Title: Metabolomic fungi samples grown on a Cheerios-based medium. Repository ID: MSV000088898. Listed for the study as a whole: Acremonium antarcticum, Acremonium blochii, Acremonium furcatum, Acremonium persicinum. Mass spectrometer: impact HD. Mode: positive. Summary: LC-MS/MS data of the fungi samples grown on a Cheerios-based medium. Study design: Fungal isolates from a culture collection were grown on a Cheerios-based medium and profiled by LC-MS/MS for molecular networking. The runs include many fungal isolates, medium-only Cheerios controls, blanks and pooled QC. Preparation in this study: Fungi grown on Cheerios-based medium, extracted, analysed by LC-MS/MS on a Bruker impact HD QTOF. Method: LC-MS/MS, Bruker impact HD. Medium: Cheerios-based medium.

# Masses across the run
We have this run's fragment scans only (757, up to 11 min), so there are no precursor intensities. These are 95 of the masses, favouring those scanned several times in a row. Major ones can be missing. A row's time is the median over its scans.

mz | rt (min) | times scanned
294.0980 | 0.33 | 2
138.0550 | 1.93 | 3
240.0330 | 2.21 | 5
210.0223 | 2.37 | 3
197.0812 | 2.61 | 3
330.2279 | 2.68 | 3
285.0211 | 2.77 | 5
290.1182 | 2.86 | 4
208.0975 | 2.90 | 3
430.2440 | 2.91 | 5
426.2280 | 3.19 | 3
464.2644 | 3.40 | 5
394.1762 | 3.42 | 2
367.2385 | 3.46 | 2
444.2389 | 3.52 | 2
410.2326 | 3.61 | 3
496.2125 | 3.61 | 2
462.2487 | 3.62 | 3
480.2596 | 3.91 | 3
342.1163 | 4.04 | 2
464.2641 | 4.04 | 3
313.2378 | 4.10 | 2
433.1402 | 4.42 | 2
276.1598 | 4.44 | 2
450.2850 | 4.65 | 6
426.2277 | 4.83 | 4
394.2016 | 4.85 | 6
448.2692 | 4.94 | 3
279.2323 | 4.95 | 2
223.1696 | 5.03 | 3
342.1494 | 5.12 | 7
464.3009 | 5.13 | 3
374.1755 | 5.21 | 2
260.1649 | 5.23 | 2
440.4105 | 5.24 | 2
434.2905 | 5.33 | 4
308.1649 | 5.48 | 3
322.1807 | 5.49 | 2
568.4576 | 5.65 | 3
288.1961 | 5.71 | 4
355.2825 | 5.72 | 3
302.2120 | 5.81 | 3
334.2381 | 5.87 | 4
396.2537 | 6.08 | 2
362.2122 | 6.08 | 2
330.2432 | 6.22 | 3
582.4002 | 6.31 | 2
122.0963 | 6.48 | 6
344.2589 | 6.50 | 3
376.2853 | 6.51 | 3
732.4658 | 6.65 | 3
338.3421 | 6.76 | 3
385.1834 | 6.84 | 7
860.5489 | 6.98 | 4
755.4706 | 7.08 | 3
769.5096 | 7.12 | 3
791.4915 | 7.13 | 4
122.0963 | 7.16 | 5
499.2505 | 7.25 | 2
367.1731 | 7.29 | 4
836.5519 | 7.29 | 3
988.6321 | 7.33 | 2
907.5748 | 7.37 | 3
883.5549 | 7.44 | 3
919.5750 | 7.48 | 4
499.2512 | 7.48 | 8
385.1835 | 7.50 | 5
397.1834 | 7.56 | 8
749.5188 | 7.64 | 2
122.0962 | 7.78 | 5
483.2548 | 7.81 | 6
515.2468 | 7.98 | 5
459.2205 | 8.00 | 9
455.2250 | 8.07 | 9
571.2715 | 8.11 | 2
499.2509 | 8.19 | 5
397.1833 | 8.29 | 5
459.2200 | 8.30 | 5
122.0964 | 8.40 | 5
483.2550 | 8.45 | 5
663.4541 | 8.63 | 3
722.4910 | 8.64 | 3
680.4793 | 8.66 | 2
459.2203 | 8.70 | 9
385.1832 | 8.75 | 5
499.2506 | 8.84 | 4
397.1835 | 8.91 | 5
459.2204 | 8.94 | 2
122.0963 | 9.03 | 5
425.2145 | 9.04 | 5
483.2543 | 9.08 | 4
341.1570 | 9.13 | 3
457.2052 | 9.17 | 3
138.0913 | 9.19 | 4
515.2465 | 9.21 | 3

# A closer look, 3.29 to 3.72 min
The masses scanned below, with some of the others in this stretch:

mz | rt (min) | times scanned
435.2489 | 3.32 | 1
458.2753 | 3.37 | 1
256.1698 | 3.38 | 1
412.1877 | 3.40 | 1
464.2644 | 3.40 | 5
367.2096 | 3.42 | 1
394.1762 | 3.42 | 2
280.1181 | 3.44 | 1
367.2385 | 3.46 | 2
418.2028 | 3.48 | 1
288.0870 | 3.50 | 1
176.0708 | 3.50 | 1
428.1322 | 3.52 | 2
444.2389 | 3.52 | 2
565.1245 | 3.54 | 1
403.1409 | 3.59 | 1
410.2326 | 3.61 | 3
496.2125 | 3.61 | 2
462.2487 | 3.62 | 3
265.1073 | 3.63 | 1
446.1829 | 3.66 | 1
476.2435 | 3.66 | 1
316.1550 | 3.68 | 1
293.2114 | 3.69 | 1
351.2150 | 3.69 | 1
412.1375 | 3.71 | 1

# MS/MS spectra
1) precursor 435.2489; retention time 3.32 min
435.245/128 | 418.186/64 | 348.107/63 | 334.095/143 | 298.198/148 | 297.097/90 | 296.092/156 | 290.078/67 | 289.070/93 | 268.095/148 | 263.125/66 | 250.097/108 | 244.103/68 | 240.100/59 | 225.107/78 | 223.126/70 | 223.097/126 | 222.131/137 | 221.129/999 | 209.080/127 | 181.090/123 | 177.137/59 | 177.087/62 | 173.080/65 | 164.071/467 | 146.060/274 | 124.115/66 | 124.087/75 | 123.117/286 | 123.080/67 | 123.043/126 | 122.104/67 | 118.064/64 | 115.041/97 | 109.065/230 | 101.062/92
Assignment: Likely formula C23H34N2O6 ([M+H]+, ion C23H35N2O6+). A better scan would help confirm this. Estimated probability 0.89.
Fragment ions: 109.065 C7H9O+; 123.117 C9H15+; 146.060 C9H8NO+; 164.071 C9H10NO2+; 177.087 C6H13N2O4+; 181.090 C13H11N+•; 209.080 C11H13O4+; 221.129 C12H17N2O2+; 223.097 C12H15O4+; 263.125 C10H19N2O6+ (C13H16 lost); 268.095 C13H16O6+•; 435.245 C23H35N2O6+ (precursor)

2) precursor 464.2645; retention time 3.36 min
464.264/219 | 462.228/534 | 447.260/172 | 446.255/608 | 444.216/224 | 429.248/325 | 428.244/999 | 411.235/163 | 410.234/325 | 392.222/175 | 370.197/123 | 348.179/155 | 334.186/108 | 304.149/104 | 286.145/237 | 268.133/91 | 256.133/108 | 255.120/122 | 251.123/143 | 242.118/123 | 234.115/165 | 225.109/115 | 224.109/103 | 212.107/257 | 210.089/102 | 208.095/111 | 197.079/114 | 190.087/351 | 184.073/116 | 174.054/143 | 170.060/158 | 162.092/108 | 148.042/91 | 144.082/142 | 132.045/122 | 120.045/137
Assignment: The ion is C25H38NO7+. Estimated probability 0.94.
Fragment ions: 120.045 C7H6NO+; 132.045 C8H6NO+; 144.082 C10H10N+; 162.092 C10H12NO+; 170.060 C11H8NO+; 174.054 C10H8NO2+; 190.087 C11H12NO2+; 210.089 C11H14O4+•; 212.107 C14H14NO+; 242.118 C15H16NO2+; 256.133 C16H18NO2+; 286.145 C17H20NO3+ (C8H18O4 lost); 334.186 C15H28NO7+ (C10H10 lost); 392.222 C25H30NO3+; 410.234 C25H32NO4+ (3 H2O lost); 428.244 C25H34NO5+ (2 H2O lost); 446.255 C25H36NO6+ (H2O lost); 464.264 C25H38NO7+ (precursor)

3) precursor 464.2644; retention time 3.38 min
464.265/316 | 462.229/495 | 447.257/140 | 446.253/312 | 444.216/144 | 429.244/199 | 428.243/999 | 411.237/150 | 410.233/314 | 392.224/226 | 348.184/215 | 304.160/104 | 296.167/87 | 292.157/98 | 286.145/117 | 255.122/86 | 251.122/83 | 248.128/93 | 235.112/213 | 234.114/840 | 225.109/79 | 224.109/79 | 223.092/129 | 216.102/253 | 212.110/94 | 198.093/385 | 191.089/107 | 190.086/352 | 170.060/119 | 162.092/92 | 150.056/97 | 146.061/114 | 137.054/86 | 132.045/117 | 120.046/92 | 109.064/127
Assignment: The ion is C25H38NO7+. Estimated probability 0.97.
Fragment ions: 109.064 C7H9O+; 132.045 C8H6NO+; 146.061 C9H8NO+; 162.092 C10H12NO+; 170.060 C11H8NO+; 190.086 C11H12NO2+; 216.102 C13H14NO2+; 235.112 C17H15O+; 248.128 C14H18NO3+; 255.122 C13H19O5+; 286.145 C17H20NO3+ (C8H18O4 lost); 392.224 C25H30NO3+; 410.233 C25H32NO4+ (3 H2O lost); 428.243 C25H34NO5+ (2 H2O lost); 446.253 C25H36NO6+ (H2O lost); 464.265 C25H38NO7+ (precursor)

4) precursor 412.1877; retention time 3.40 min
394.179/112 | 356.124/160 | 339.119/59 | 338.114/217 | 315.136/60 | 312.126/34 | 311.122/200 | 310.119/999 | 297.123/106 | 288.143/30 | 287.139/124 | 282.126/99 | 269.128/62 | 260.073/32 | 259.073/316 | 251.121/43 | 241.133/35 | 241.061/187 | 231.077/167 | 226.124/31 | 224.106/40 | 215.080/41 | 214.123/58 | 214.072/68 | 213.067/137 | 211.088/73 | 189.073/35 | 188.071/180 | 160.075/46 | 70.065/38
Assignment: Likely formula C22H25N3O5 ([M+H]+, ion C22H26N3O5+). Estimated probability 0.99.
Fragment ions: 160.075 C10H10NO+; 188.071 C11H10NO2+; 211.088 C13H11N2O+; 213.067 C12H9N2O2+ (C10H17NO3 lost); 214.123 C14H16NO+ (C8H10N2O4 lost); 231.077 C12H11N2O3+ (C10H15NO2 lost); 241.061 C13H9N2O3+ (C9H17NO2 lost); 259.073 C13H11N2O4+ (C9H15NO lost); 269.128 C16H17N2O2+ (C6H9NO3 lost); 287.139 C16H19N2O3+ (C6H7NO2 lost); 297.123 C17H17N2O3+ (C5H9NO2 lost); 310.119 C17H16N3O3+ (C5H10O2 lost); 338.114 C18H16N3O4+ (C4H10O lost); 356.124 C18H18N3O5+ (C4H8 lost)
Candidates, with the chance of each: 12,13-dihydroxyfumitremorgin C, COc1ccc2c3c([nH]c2c1)C(C=C(C)C)N1C(=O)C2CCCN2C(=O)C1(O)C3O as [M+H]+ (0.23); 12beta-hydroxyverruculogen TR-2, COc1ccc2c3c([nH]c2c1)C(CC(C)(C)O)N1C(=O)C2CCCN2C(=O)C1(O)C3O as [M+H-H2O]+ (0.04); COc1ccc2c3c([nH]c2c1)C(CC(C)(C)O)N1C(=O)C2CCCN2C(=O)C1=C3O as [M+H]+ (in silico) (0.03); other (0.70)

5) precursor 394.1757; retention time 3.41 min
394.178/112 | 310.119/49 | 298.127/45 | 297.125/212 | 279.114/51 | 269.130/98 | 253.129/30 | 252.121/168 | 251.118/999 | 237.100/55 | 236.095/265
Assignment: Elutes with scan 4, and the two masses fit one molecule, C22H25N3O5, as [M+H]+ there and [M+H-H2O]+ here. Going by this scan only: Tentatively Fumindoline B, COc1ccc2c(c1)[nH]c1c(C=C(C)C)nc(C(=O)N3CCCC3C(=O)O)cc12 (C22H23N3O4, [M+H]+). Estimated probability 0.64.
Fragment ions: 236.095 C15H12N2O+•; 251.118 C16H15N2O+ (C6H9NO3 lost); 279.114 C17H15N2O2+ (C5H9NO2 lost); 297.125 C17H17N2O3+ (C5H7NO lost); 310.119 C17H16N3O3+ (C5H8O lost)
Candidates for C22H23N3O4 [M+H]+, with the chance of each: Fumindoline B, COc1ccc2c(c1)[nH]c1c(C=C(C)C)nc(C(=O)N3CCCC3C(=O)O)cc12 (0.64); other (0.36)

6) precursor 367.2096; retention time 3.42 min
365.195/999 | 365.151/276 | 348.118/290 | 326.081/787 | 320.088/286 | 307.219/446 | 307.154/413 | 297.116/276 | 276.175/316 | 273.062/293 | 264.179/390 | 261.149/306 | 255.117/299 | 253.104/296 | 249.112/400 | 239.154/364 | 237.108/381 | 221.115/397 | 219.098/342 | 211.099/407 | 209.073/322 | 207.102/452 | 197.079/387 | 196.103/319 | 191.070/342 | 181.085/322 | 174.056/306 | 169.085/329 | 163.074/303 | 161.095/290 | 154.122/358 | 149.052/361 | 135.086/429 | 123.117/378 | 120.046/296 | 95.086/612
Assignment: By mass alone: 123.117 C9H15+, 95.086 C7H11+. No formula scored well. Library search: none.

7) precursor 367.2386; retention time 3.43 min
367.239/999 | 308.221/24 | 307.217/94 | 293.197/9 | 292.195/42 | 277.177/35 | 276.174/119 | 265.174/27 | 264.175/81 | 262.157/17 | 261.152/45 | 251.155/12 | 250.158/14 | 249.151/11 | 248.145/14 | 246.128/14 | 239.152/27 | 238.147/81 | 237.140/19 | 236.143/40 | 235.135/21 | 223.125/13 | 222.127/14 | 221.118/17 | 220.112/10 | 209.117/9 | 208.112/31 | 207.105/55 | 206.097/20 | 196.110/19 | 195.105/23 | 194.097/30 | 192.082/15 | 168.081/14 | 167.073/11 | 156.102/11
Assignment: Level 2: Fumigaclavine C | C23H30N2O2 | [M+H]+ | C=CC(C)(C)c1[nH]c2cccc3c2c1CC1C3C(OC(C)=O)C(C)CN1C. Class: Ergoline and derivatives.
Fragment ions: 156.102 C8H14NO2+; 168.081 C12H10N+ (C11H21NO2 lost); 192.082 C14H10N+ (C9H21NO2 lost); 194.097 C14H12N+ (C9H19NO2 lost); 195.105 C14H13N+•; 206.097 C15H12N+ (C8H19NO2 lost); 207.105 C15H13N+•; 208.112 C15H14N+ (C8H17NO2 lost); 235.135 C17H17N+•; 236.143 C17H18N+ (C6H13NO2 lost); 238.147 C16H18N2+•; 251.155 C17H19N2+ (C6H12O2 lost); 261.152 C19H19N+•; 264.175 C19H22N+ (C4H9NO2 lost); 276.174 C20H22N+ (C3H9NO2 lost); 307.217 C21H27N2+ (C2H4O2 lost); 367.239 C23H31N2O2+ (precursor)

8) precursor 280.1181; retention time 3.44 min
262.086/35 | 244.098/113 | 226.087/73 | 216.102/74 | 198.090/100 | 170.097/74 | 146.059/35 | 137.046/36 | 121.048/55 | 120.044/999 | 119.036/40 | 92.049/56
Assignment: Likely formula C14H17NO5 ([M+H]+, ion C14H18NO5+). Estimated probability 0.79.
Fragment ions: 92.049 C6H6N+ (C8H12O5 lost); 120.044 C7H6NO+ (C7H12O4 lost); 170.097 C12H12N+ (C2H6O5 lost); 216.102 C13H14NO2+ (CH2O2 + H2O lost); 226.087 C14H12NO2+ (3 H2O lost); 244.098 C14H14NO3+ (2 H2O lost)
Candidates for C14H17NO5 [M+H]+, with the chance of each: 2-(4-carboxyhexanoylamino)benzoic acid, CCC(CCC(=O)Nc1ccccc1C(=O)O)C(=O)O (0.15); other (0.85)

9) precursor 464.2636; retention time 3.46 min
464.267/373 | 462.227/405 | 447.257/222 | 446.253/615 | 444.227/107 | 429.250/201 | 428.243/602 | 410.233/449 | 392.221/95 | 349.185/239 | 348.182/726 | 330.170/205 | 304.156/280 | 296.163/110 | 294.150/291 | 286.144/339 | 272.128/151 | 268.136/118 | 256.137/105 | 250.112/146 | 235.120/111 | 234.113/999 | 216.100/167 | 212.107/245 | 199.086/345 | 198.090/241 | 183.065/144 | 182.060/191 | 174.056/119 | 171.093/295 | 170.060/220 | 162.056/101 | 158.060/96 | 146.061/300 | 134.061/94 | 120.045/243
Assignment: Best ion formula, uncertain: C25H38NO7+. Estimated probability 0.59.
Fragment ions: 120.045 C7H6NO+; 146.061 C9H8NO+; 158.060 C10H8NO+; 170.060 C11H8NO+; 182.060 C12H8NO+; 183.065 C9H11O4+; 212.107 C14H14NO+; 234.113 C13H16NO3+; 235.120 C13H17NO3+•; 272.128 C16H18NO3+ (C9H20O4 lost); 286.144 C17H20NO3+ (C8H18O4 lost); 296.163 C16H24O5+•; 330.170 C19H24NO4+ (C6H14O3 lost); 348.182 C19H26NO5+ (C6H12O2 lost); 392.221 C25H30NO3+; 410.233 C25H32NO4+ (3 H2O lost); 428.243 C25H34NO5+ (2 H2O lost); 429.250 C25H35NO5+•; 446.253 C25H36NO6+ (H2O lost); 464.267 C25H38NO7+ (precursor)

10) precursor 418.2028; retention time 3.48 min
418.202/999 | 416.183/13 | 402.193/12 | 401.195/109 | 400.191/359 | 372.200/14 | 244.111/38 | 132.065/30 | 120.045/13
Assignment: Precursor loses H2O to 400.191. By mass alone: 132.065 C5H10NO3+. No formula scored well. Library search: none.

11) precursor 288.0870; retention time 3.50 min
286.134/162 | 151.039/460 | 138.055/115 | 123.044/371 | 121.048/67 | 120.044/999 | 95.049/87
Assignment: Likely formula C15H13NO5 ([M+H]+, ion C15H14NO5+). Estimated probability 0.96. Class: Benzene and substituted derivatives.
Fragment ions: 95.049 C6H7O+ (C9H7NO4 lost); 120.044 C7H6NO+ (C8H8O4 lost); 138.055 C7H8NO2+ (C8H6O3 lost); 151.039 C8H7O3+ (C7H7NO2 lost)

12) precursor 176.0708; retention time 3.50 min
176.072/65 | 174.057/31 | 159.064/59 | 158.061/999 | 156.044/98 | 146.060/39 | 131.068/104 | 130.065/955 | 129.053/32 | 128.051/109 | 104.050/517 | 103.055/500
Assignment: Likely formula C10H9NO2 ([M+H]+, ion C10H10NO2+). Estimated probability 0.94. Class: Quinolines and derivatives.
Fragment ions: 103.055 C8H7+ (C2H3NO2 lost); 104.050 C7H6N+ (C3H4O2 lost); 130.065 C9H8N+ (CH2O2 lost); 158.061 C10H8NO+ (H2O lost); 176.072 C10H10NO2+ (precursor)
Candidates for C10H9NO2 [M+H]+, with the chance of each: 4-hydroxy-3-methyl-1H-quinolin-2-one, Cc1c(O)c2ccccc2[nH]c1=O (0.16); other (0.84)

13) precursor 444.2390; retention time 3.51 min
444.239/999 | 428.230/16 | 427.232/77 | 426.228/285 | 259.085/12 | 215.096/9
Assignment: Precursor loses H2O to 426.228. No formula scored well. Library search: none.

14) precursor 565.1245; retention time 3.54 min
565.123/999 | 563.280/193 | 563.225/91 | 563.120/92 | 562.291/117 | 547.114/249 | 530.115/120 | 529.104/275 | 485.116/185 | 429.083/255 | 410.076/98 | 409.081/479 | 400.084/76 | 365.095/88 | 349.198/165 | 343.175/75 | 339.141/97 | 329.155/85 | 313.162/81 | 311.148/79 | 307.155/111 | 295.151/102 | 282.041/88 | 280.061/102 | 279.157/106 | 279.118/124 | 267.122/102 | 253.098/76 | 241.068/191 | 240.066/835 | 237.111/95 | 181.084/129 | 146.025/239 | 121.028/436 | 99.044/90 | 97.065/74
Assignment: Precursor loses H2O to 547.114, 2 H2O to 529.104. By mass alone: 97.065 C6H9O+. Formula candidates: C25H28BrF2N4O4+, score 0.11. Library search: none.

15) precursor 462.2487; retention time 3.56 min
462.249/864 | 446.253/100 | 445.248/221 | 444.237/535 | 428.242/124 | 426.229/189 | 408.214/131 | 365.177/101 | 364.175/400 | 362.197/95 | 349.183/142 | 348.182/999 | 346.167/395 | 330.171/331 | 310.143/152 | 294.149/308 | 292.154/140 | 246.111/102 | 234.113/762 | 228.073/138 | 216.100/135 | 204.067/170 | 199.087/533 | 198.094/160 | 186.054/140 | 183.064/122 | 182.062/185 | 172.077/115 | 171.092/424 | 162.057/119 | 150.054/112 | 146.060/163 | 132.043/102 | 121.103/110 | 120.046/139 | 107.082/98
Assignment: Best ion formula, uncertain: C25H36NO7+. Estimated probability 0.59.
Fragment ions: 146.060 C9H8NO+; 183.064 C9H11O4+; 204.067 C11H10NO3+; 234.113 C13H16NO3+; 292.154 C16H22NO4+ (C9H14O3 lost); 330.171 C19H24NO4+ (C6H12O3 lost); 348.182 C19H26NO5+ (C6H10O2 lost); 362.197 C20H28NO5+ (C5H8O2 lost); 364.175 C19H26NO6+ (C6H10O lost); 408.214 C22H32O7+•; 426.229 C25H32NO5+ (2 H2O lost); 444.237 C25H34NO6+ (H2O lost); 445.248 C25H35NO6+•; 462.249 C25H36NO7+ (precursor)
Candidates for C25H35NO7 [M+H]+, with the chance of each: CC1=CC(C)C(OC2CCC(O)C(C)O2)c2cc(O)cc(c2O)N=C(O)C(C)C(=O)C(C)C1 (0.19); other (0.81)

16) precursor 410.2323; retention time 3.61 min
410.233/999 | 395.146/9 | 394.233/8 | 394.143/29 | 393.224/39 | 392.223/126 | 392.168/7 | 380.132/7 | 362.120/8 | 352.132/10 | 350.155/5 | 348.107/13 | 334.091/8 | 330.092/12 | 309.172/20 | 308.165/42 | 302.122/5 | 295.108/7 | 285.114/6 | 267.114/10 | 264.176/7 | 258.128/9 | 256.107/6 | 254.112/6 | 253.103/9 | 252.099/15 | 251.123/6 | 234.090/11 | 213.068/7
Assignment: Best ion formula, uncertain: C25H32NO4+. Estimated probability 0.61.
Fragment ions: 264.176 C19H22N+ (C6H10O4 lost); 308.165 C20H22NO2+ (C5H10O2 lost); 309.172 C20H23NO2+•; 392.223 C25H30NO3+ (H2O lost); 410.233 C25H32NO4+ (precursor)

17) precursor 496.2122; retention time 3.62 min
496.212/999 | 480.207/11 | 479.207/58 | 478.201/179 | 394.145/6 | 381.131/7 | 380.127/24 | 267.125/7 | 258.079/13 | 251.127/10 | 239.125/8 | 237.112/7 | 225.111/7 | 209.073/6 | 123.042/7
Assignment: Formula C24H26FN7O4 ([M+H]+), rings plus double bonds: 15. No structure assigned.
Fragment ions: 239.125 C9H15N6O2+; 478.201 C24H25FN7O3+ (H2O lost); 496.212 C24H27FN7O4+ (precursor)

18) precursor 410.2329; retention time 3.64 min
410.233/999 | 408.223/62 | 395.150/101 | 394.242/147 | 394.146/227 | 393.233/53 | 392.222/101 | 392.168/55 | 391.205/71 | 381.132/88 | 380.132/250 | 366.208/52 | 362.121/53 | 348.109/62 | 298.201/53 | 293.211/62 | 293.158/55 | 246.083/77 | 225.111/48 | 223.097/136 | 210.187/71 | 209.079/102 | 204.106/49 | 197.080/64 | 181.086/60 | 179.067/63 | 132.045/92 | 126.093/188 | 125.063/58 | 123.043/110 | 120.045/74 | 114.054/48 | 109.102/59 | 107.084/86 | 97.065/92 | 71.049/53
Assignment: Precursor loses H2O to 392.222. By mass alone: 109.102 C8H13+, 71.049 C4H7O+. No formula scored well. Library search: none.

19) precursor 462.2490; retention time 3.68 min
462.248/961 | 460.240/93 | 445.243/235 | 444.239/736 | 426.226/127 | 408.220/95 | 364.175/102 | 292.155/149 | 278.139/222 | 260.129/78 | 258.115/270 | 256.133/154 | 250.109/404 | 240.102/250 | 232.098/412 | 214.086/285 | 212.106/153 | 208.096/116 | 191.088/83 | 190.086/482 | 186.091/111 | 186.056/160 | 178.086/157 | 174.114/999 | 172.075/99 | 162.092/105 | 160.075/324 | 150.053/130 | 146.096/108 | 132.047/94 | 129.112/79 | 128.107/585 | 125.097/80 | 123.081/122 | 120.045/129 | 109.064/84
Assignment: Best ion formula, uncertain: C25H36NO7+. Estimated probability 0.59.
Fragment ions: 109.064 C7H9O+; 120.045 C7H6NO+; 125.097 C8H13O+; 128.107 C7H14NO+; 146.096 C10H12N+; 162.092 C10H12NO+; 174.114 C8H16NO3+; 178.086 C10H12NO2+; 186.091 C12H12NO+; 190.086 C11H12NO2+; 208.096 C11H14NO3+; 214.086 C13H12NO2+; 232.098 C13H14NO3+; 240.102 C15H14NO2+; 256.133 C16H18NO2+; 260.129 C15H18NO3+; 278.139 C15H20NO4+ (C10H16O3 lost); 292.155 C16H22NO4+ (C9H14O3 lost); 364.175 C19H26NO6+ (C6H10O lost); 426.226 C25H32NO5+ (2 H2O lost); 444.239 C25H34NO6+ (H2O lost); 462.248 C25H36NO7+ (precursor)

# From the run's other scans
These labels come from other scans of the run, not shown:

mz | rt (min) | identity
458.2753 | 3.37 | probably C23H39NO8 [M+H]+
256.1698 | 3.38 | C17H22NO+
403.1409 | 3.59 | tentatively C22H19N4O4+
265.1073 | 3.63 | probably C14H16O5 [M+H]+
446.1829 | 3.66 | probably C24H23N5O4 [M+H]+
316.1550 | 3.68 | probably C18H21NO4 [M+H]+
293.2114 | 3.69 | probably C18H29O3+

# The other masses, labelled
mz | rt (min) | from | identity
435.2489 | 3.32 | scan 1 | probably C23H34N2O6 [M+H]+
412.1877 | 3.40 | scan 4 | probably C22H25N3O5 [M+H]+
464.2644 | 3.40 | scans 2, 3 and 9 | C25H38NO7+
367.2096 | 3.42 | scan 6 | not assigned
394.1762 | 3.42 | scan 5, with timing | tentatively Fumindoline B, C22H23N3O4 [M+H]+, though it may just be [M+H-H2O]+ of the molecule that gives 412.1877 (C22H25N3O5)
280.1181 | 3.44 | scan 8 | probably C14H17NO5 [M+H]+
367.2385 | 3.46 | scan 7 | putatively Fumigaclavine C, C23H30N2O2 [M+H]+
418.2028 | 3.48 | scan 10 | not assigned
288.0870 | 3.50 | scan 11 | probably C15H13NO5 [M+H]+
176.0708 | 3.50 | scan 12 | probably C10H9NO2 [M+H]+
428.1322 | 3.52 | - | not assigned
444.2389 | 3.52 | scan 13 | not assigned
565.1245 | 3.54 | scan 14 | not assigned
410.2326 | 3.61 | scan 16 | tentatively C25H32NO4+
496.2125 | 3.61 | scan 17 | probably C24H26FN7O4 [M+H]+
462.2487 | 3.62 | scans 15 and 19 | tentatively C25H36NO7+
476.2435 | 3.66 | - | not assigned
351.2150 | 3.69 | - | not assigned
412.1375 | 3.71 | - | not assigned